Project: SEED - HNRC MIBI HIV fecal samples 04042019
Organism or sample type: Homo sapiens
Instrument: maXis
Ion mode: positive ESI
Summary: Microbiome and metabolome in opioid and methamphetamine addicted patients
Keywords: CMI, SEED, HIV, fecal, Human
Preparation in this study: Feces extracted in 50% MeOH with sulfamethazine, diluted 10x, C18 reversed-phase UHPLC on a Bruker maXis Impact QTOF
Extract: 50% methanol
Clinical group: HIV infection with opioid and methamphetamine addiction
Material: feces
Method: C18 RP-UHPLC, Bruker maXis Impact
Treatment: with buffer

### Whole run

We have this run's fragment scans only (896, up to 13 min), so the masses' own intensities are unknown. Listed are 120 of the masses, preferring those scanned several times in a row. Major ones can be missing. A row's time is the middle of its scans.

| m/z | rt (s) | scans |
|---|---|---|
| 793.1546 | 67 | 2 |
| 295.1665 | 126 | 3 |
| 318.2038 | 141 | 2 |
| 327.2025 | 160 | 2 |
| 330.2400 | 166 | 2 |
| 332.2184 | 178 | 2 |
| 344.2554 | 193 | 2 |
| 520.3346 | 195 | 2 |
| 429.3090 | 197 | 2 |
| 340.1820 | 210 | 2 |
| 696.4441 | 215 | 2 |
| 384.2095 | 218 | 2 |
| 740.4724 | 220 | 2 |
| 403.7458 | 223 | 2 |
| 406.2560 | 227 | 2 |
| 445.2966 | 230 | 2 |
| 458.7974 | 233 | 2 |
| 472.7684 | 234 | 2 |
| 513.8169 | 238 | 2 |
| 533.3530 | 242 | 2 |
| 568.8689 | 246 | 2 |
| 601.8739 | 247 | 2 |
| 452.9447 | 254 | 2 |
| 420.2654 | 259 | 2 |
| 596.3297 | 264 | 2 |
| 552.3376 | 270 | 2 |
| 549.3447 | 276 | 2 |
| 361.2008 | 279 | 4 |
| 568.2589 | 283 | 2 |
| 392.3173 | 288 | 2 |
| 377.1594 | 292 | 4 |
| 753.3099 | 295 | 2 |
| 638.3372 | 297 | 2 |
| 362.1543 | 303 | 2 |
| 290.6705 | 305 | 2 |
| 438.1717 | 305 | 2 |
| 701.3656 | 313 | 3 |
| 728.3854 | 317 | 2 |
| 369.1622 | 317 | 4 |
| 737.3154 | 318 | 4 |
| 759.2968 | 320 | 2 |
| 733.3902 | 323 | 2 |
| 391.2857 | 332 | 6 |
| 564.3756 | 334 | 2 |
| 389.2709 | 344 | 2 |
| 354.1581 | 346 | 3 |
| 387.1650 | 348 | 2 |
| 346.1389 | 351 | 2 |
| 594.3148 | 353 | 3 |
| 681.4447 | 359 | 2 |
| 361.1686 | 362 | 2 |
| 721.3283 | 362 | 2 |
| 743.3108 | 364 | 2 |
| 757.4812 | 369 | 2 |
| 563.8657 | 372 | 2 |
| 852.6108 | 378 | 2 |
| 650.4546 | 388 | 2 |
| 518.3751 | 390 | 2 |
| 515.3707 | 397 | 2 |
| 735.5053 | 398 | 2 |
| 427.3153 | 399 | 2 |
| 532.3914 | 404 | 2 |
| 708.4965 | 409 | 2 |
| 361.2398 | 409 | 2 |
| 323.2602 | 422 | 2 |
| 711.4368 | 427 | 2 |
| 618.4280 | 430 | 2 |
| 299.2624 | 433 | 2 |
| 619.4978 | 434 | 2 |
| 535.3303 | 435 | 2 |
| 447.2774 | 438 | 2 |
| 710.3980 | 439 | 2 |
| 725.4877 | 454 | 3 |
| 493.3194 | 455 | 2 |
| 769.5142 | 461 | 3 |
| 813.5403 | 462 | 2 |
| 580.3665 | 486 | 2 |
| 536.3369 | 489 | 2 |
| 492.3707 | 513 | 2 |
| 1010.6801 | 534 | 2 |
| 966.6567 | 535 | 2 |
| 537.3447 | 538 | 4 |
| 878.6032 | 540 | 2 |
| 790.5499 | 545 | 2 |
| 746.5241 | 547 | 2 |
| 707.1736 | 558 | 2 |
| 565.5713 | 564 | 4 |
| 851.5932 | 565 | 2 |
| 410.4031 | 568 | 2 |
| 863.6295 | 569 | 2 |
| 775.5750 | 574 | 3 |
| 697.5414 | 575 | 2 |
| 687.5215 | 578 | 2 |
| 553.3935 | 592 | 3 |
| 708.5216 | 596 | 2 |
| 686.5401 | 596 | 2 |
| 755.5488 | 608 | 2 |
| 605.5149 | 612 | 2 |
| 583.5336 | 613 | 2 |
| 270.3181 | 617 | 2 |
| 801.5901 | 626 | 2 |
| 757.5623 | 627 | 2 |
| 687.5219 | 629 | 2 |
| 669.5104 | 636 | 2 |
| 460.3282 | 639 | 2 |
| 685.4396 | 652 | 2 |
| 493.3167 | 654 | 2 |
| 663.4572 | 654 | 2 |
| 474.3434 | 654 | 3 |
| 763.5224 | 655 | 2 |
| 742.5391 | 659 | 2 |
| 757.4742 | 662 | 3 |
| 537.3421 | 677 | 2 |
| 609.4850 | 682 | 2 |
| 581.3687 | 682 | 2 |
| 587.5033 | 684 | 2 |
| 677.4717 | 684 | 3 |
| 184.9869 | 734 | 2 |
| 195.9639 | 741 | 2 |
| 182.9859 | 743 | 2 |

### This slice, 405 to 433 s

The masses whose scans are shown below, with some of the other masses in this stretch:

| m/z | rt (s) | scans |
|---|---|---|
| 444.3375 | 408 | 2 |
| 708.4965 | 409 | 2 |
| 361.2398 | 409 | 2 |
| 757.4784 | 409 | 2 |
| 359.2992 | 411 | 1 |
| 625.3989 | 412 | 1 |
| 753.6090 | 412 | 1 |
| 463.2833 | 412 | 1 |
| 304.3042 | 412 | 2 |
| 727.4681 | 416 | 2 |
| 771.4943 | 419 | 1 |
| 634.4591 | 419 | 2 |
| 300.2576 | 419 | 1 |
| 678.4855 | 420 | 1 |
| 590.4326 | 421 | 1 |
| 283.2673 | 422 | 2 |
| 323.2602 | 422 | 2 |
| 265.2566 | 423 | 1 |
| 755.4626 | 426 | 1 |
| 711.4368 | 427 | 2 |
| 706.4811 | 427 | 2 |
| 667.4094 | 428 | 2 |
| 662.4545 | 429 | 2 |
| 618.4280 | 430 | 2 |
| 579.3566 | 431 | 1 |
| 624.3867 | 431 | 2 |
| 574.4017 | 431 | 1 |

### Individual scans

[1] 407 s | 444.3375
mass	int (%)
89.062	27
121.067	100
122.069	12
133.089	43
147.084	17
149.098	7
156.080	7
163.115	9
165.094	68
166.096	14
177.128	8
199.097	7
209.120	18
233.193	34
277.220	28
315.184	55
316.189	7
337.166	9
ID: Tentatively CC(C)(C)CC(C)(C)c1ccc(OCCOCCOCCOCCOCCO)cc1 (C24H42O6, [M+NH4]+). Likely class: Benzene and substituted derivatives.
Fragment ions: 121.067 = C8H9O+; 149.098 = C10H13O+; 156.080 = C11H10N+; 163.115 = C11H15O+; 165.094 = C10H13O2+; 177.128 = C12H17O+; 199.097 = C10H15O4+; 209.120 = C12H17O3+; 233.193 = C16H25O+; 315.184 = C16H27O6+ (loss of C8H19N)
Possible structures for C24H42O6 [M+NH4]+ (probability): CC(C)(C)CC(C)(C)c1ccc(OCCOCCOCCOCCOCCO)cc1 (67%); CCCCCC(C)(C)c1ccc(OCCOCCOCCOCCOCCO)cc1 (4%); something else (29%)

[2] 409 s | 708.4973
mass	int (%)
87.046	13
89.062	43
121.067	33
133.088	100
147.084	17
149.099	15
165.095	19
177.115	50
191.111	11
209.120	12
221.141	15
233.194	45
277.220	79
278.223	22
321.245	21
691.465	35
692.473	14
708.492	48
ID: Ion C36H70NO12+, likely [M+NH4]+ of C36H66O12; structure open.
Fragment ions: 87.046 = C4H7O2+; 89.062 = C4H9O2+; 121.067 = C8H9O+; 133.088 = C6H13O3+; 149.099 = C10H13O+; 177.115 = C8H17O4+; 209.120 = C12H17O3+; 221.141 = C10H21O5+; 233.194 = C16H25O+; 277.220 = C18H29O2+; 321.245 = C20H33O3+; 691.465 = C36H67O12+ (loss of NH3); 708.492 = C36H70NO12+ precursor
Possible structures for C36H66O12 [M+NH4]+ (probability): Octoxynol-11, CC(C)(C)CC(C)(C)c1ccc(OCCOCCOCCOCCOCCOCCOCCOCCOCCOCCOCCO)cc1 (44%); CCCCCCCCc1ccc(OCCOCCOCCOCCOCCOCCOCCOCCOCCOCCOCCO)cc1 (20%); something else (36%)

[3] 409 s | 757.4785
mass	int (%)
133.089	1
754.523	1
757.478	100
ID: Ion C38H70NaO13+, likely [M+Na]+ of C38H70O13; structure open. This ion alone may not settle the call.
Fragment ions: 133.089 = C6H13O3+; 757.478 = C38H70NaO13+ precursor

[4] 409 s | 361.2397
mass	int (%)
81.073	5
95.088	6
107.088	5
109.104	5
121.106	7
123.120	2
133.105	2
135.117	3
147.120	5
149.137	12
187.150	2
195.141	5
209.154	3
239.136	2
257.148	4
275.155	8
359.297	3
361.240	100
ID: Tentative composition C20H34NaO4+. A better scan would help confirm this.

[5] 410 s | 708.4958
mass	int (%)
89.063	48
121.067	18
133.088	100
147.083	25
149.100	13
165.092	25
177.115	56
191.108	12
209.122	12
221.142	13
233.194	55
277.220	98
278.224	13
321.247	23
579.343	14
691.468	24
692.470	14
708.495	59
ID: Ion C36H70NO12+, likely [M+NH4]+ of C36H66O12; structure open.
Fragment ions: 121.067 = C8H9O+; 133.088 = C6H13O3+; 147.083 = C10H11O+; 165.092 = C10H13O2+; 177.115 = C8H17O4+; 191.108 = C12H15O2+; 221.142 = C10H21O5+; 233.194 = C16H25O+; 277.220 = C18H29O2+; 321.247 = C20H33O3+; 579.343 = C28H51O12+ (loss of C8H19N); 691.468 = C36H67O12+ (loss of NH3); 692.470 = C35H66NO12+ (loss of CH4); 708.495 = C36H70NO12+ precursor
Possible structures for C36H66O12 [M+NH4]+ (probability): Octoxynol-11, CC(C)(C)CC(C)(C)c1ccc(OCCOCCOCCOCCOCCOCCOCCOCCOCCOCCOCCO)cc1 (44%); CCCCCCCCc1ccc(OCCOCCOCCOCCOCCOCCOCCOCCOCCOCCOCCO)cc1 (20%); something else (36%)

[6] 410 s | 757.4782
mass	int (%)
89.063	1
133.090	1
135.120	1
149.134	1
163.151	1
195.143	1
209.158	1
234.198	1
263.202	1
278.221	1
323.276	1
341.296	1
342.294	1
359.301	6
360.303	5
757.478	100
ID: Ion C38H70NaO13+, likely [M+Na]+ of C38H70O13; structure open. This ion alone may not settle the call.
Fragment ions: 149.134 = C11H17+; 163.151 = C12H19+; 359.301 = C24H39O2+; 757.478 = C38H70NaO13+ precursor

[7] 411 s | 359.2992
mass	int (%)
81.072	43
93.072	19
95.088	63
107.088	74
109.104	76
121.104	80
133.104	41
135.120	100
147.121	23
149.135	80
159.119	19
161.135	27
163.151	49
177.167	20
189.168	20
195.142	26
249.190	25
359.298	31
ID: Tentatively Lithocholic acid, CC(CCC(=O)O)C1CCC2C3CCC4CC(O)CCC4(C)C3CCC12C (C24H40O3, [M+H-H2O]+). Likely class: Steroids and steroid derivatives.
Fragment ions: 93.072 = C7H9+; 95.088 = C7H11+; 107.088 = C8H11+; 109.104 = C8H13+; 121.104 = C9H13+; 149.135 = C11H17+; 159.119 = C12H15+; 161.135 = C12H17+ (loss of C12H22O2); 163.151 = C12H19+ (loss of C12H20O2); 249.190 = C16H25O2+ (loss of C8H14); 359.298 = C24H39O2+ precursor
Possible structures for C24H40O3 [M+H-H2O]+ (probability): Lithocholic acid, CC(CCC(=O)O)C1CCC2C3CCC4CC(O)CCC4(C)C3CCC12C (60%); CC(CCC(=O)O)C1CCC2C3CCC4CCCC(O)C4(C)C3CCC12C (4%); 7alpha-Hydroxy-5beta-cholan-24-oic Acid, CC(CCC(=O)O)C1CCC2C3C(O)CC4CCCCC4(C)C3CCC12C (3%); something else (33%)

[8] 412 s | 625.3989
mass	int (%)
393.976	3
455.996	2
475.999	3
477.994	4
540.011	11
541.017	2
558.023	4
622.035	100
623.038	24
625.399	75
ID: Tentative composition C32H58NaO10+. This ion alone may not settle the call. Much of the strong signal is not assigned to this ion.

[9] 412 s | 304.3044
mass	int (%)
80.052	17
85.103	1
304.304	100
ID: Tentative composition C21H38N+.
Fragment ions: 80.052 = C5H6N+; 304.304 = C21H38N+ precursor

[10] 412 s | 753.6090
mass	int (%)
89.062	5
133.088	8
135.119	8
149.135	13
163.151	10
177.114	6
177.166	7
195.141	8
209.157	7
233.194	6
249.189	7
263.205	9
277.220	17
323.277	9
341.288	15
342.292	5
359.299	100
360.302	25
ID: Elutes with scan 7, and together they fit one molecule, C24H40O3, as [M+H-H2O]+ there and [2M+H]+ here. The ion is then C48H81O6+.
Fragment ions: 135.119 = C10H15+; 149.135 = C11H17+; 177.166 = C13H21+; 195.141 = C12H19O2+; 209.157 = C13H21O2+; 233.194 = C16H25O+; 249.189 = C16H25O2+; 263.205 = C17H27O2+; 277.220 = C18H29O2+; 323.277 = C24H35+; 341.288 = C24H37O+; 359.299 = C24H39O2+

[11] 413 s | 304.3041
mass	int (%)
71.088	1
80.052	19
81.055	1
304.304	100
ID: Ion formula C21H38N+; adduct and structure open. A better scan would help confirm this.

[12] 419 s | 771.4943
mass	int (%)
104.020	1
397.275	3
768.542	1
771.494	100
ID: Tentative composition C39H72NaO13+. This ion alone may not settle the call.

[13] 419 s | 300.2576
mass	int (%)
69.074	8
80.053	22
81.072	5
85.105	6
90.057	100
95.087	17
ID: Tentatively Ala-C14:0, CCCCCCCCCCCCCC(=O)NC(C)C(=O)O or a related isomer (C17H33NO3, [M+H]+). Likely class: Carboxylic acids and derivatives.
Fragment ions: 81.072 = C6H9+; 90.057 = C3H8NO2+; 95.087 = C7H11+
Possible structures for C17H33NO3 [M+H]+ (probability): Ala-C14:0, CCCCCCCCCCCCCC(=O)NC(C)C(=O)O (26%); 2-[methyl(tetradecanoyl)amino]acetic acid, CCCCCCCCCCCCCC(=O)N(C)CC(=O)O (12%); something else (62%)

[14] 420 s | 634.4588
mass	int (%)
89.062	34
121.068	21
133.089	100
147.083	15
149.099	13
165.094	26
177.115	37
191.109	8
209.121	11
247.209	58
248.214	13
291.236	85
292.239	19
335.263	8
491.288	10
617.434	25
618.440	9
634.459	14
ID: Ion formula C33H64NO10+; adduct and structure open. Likely class: Phenol ethers.
Fragment ions: 89.062 = C4H9O2+; 147.083 = C10H11O+; 149.099 = C10H13O+; 165.094 = C10H13O2+; 177.115 = C8H17O4+; 191.109 = C12H15O2+; 209.121 = C12H17O3+; 247.209 = C17H27O+; 291.236 = C19H31O2+; 335.263 = C21H35O3+; 491.288 = C24H43O10+ (loss of C9H21N); 617.434 = C33H61O10+ (loss of NH3); 634.459 = C33H64NO10+ precursor

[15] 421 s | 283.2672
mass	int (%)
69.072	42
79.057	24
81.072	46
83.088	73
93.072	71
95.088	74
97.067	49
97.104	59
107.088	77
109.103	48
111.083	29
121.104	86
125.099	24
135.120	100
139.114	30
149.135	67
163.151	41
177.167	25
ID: Ion formula C18H35O2+; adduct and structure open. This ion alone may not settle the call.
Fragment ions: 93.072 = C7H9+; 95.088 = C7H11+ (loss of C11H24O2); 97.104 = C7H13+ (loss of C11H22O2); 109.103 = C8H13+ (loss of C10H22O2); 111.083 = C7H11O+ (loss of C11H24O); 121.104 = C9H13+; 135.120 = C10H15+; 139.114 = C9H15O+ (loss of C9H20O); 149.135 = C11H17+

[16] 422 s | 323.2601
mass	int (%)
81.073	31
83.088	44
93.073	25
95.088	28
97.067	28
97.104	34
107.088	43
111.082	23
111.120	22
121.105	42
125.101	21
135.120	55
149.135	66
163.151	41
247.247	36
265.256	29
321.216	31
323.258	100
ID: Ion formula C20H35O3+; adduct and structure open. A better scan would help confirm this.

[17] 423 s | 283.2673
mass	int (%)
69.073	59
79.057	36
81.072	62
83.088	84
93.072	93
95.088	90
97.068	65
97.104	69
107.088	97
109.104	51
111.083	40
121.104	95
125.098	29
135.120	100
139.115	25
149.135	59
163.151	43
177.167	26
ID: Tentative composition C18H35O2+. This ion alone may not settle the call.
Fragment ions: 95.088 = C7H11+ (loss of C11H24O2); 97.104 = C7H13+ (loss of C11H22O2); 107.088 = C8H11+; 109.104 = C8H13+ (loss of C10H22O2); 111.083 = C7H11O+ (loss of C11H24O); 121.104 = C9H13+; 125.098 = C8H13O+ (loss of C10H22O); 135.120 = C10H15+; 139.115 = C9H15O+ (loss of C9H20O); 149.135 = C11H17+

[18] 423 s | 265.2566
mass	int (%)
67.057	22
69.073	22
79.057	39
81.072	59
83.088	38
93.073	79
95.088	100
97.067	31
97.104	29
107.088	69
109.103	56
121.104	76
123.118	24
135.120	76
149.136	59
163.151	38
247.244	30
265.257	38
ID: Tentative composition C18H33O+. A better scan would help confirm this.
Fragment ions: 81.072 = C6H9+ (loss of C12H24O); 95.088 = C7H11+ (loss of C11H22O); 97.104 = C7H13+ (loss of C11H20O); 109.103 = C8H13+ (loss of C10H20O); 121.104 = C9H13+ (loss of C9H20O); 123.118 = C9H15+ (loss of C9H18O); 135.120 = C10H15+ (loss of C8H18O); 247.244 = C18H31+ (loss of H2O); 265.257 = C18H33O+ precursor

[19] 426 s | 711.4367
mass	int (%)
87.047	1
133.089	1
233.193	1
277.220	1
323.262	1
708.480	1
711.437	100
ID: Tentative composition C36H64NaO12+. This ion alone may not settle the call.
Fragment ions: 133.089 = C6H13O3+; 233.193 = C16H25O+; 277.220 = C18H29O2+; 323.262 = C20H35O3+; 711.437 = C36H64NaO12+ precursor

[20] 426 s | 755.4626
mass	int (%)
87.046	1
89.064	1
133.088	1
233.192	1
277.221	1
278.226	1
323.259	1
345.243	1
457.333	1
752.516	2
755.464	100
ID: Ion C38H68NaO13+, likely [M+Na]+ of C38H68O13; structure open. This ion alone may not settle the call.
Fragment ions: 87.046 = C4H7O2+; 133.088 = C6H13O3+; 233.192 = C16H25O+; 277.221 = C18H29O2+; 457.333 = C27H46NaO4+; 755.464 = C38H68NaO13+ precursor

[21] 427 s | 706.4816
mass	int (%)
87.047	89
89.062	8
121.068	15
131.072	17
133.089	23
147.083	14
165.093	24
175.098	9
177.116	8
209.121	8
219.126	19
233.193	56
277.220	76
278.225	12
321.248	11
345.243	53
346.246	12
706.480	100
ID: Ion formula C36H68NO12+; adduct and structure open.
Fragment ions: 89.062 = C4H9O2+; 131.072 = C6H11O3+; 147.083 = C10H11O+; 165.093 = C10H13O2+; 175.098 = C8H15O4+; 209.121 = C12H17O3+; 219.126 = C10H19O5+; 233.193 = C16H25O+; 277.220 = C18H29O2+; 345.243 = C22H33O3+; 706.480 = C36H68NO12+ precursor

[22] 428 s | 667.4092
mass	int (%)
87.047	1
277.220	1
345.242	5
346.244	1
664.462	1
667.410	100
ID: Tentatively CCCCCCCCc1ccc(OCCOCCOCCOCCOCCOCCOCCOCCOCCOC(C)=O)cc1 or a related isomer (C34H60O11, [M+Na]+). This ion alone may not settle the call.
Fragment ions: 277.220 = C18H29O2+; 345.242 = C20H34NaO3+; 667.410 = C34H60NaO11+ precursor

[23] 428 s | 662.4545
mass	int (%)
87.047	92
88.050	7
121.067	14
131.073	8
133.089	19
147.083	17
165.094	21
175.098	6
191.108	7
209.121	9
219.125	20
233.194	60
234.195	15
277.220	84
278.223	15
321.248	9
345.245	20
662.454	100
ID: Comes out with scan 22, and the two masses fit one molecule, C34H60O11, as [M+Na]+ there and [M+NH4]+ here. So this ion is probably C34H64NO11+.
Fragment ions: 121.067 = C8H9O+; 147.083 = C10H11O+; 165.094 = C10H13O2+; 175.098 = C8H15O4+; 191.108 = C12H15O2+; 209.121 = C12H17O3+; 219.125 = C10H19O5+; 233.194 = C16H25O+; 277.220 = C18H29O2+; 345.245 = C22H33O3+; 662.454 = C34H64NO11+ precursor

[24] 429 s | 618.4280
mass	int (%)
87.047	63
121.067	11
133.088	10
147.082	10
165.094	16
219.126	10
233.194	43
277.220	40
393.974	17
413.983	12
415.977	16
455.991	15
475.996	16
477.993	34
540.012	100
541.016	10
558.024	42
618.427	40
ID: Ion formula C32H60NO10+; adduct and structure open. Much of the strong signal is not assigned to this ion.

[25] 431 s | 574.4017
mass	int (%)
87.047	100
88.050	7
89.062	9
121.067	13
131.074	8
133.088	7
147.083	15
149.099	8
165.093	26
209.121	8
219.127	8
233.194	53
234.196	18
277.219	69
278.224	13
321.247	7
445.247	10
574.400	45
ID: Ion C30H56NO9+, likely [M+NH4]+ of C30H52O9; structure open. A better scan would help confirm this.
Fragment ions: 121.067 = C8H9O+; 133.088 = C6H13O3+; 147.083 = C10H11O+; 165.093 = C10H13O2+; 209.121 = C12H17O3+; 233.194 = C16H25O+; 277.219 = C18H29O2+; 321.247 = C20H33O3+; 445.247 = C22H37O9+ (loss of C8H19N); 574.400 = C30H56NO9+ precursor
Possible structures for C30H52O9 [M+NH4]+ (probability): CC(=O)OCCOCCOCCOCCOCCOCCOCCOc1ccc(C(C)(C)CC(C)(C)C)cc1 (in silico) (16%); CCCCCCCCc1ccc(OCCOCCOCCOCCOCCOCCOCCOC(C)=O)cc1 (15%); CCCCCCCCc1ccc(OCCOCCOCCOCCOCCOCCOCCOCC=O)cc1 (4%); something else (65%)

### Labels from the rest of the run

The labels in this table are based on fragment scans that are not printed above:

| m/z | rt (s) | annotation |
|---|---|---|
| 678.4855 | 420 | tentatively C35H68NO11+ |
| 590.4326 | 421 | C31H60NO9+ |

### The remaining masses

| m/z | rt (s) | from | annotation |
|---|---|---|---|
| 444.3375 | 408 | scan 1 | tentatively CC(C)(C)CC(C)(C)c1ccc(OCCOCCOCCOCCOCCO)cc1, C24H42O6 [M+NH4]+, usually a lab contaminant |
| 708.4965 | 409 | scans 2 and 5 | probably C36H66O12 [M+NH4]+, in a PEG-type series, so probably a contaminant |
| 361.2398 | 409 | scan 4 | tentatively C20H34NaO4+ |
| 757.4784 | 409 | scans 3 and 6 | probably C38H70O13 [M+Na]+ |
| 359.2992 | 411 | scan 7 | tentatively Lithocholic acid, C24H40O3 [M+H-H2O]+ |
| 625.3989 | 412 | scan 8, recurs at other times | tentatively C32H58NaO10+ (the spectrum may be mixed) (perhaps background, or a peak's tail) |
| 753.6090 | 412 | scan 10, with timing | probably [2M+H]+ of the molecule that gives 359.2992 (tentatively Lithocholic acid) |
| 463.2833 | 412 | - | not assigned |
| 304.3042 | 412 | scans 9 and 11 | tentatively C21H38N+ |
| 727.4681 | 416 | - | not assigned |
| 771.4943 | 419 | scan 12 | tentatively C39H72NaO13+ |
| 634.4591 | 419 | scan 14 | C33H64NO10+ |
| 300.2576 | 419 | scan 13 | tentatively Ala-C14:0 or an isomer, C17H33NO3 [M+H]+ |
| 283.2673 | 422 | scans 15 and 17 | probably C18H35O2+ |
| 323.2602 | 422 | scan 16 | probably C20H35O3+ |
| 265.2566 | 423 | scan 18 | tentatively C18H33O+ |
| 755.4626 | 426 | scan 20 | probably C38H68O13 [M+Na]+ |
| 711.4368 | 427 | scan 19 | tentatively C36H64NaO12+ |
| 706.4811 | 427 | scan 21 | C36H68NO12+ |
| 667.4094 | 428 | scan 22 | tentatively CCCCCCCCc1ccc(OCCOCCOCCOCCOCCOCCOCCOCCOCCOC(C)=O)cc1 or an isomer, C34H60O11 [M+Na]+, usually a lab contaminant |
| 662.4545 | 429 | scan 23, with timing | probably [M+NH4]+ of the molecule that gives 667.4094 (C34H60O11), usually a lab contaminant |
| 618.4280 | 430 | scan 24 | probably C32H60NO10+ (the spectrum may be mixed) |
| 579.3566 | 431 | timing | probably [M+Na]+ of the molecule that gives 574.4017 (C30H52O9) |
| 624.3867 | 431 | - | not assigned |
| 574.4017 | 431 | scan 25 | probably C30H52O9 [M+NH4]+ |

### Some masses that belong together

- At 411 s, 2 masses probably come from one molecule, tentatively Lithocholic acid (C24H40O3): 359.2992 [M+H-H2O]+ and 753.6090 [2M+H]+.
- At 428 s, 2 masses probably come from one molecule, tentatively CCCCCCCCc1ccc(OCCOCCOCCOCCOCCOCCOCCOCCOCCOC(C)=O)cc1 or an isomer (C34H60O11), usually a lab contaminant: 667.4094 [M+Na]+ and 662.4545 [M+NH4]+.
- At 431 s, 2 masses probably come from one molecule, C30H52O9: 574.4017 [M+NH4]+ and 579.3566 [M+Na]+.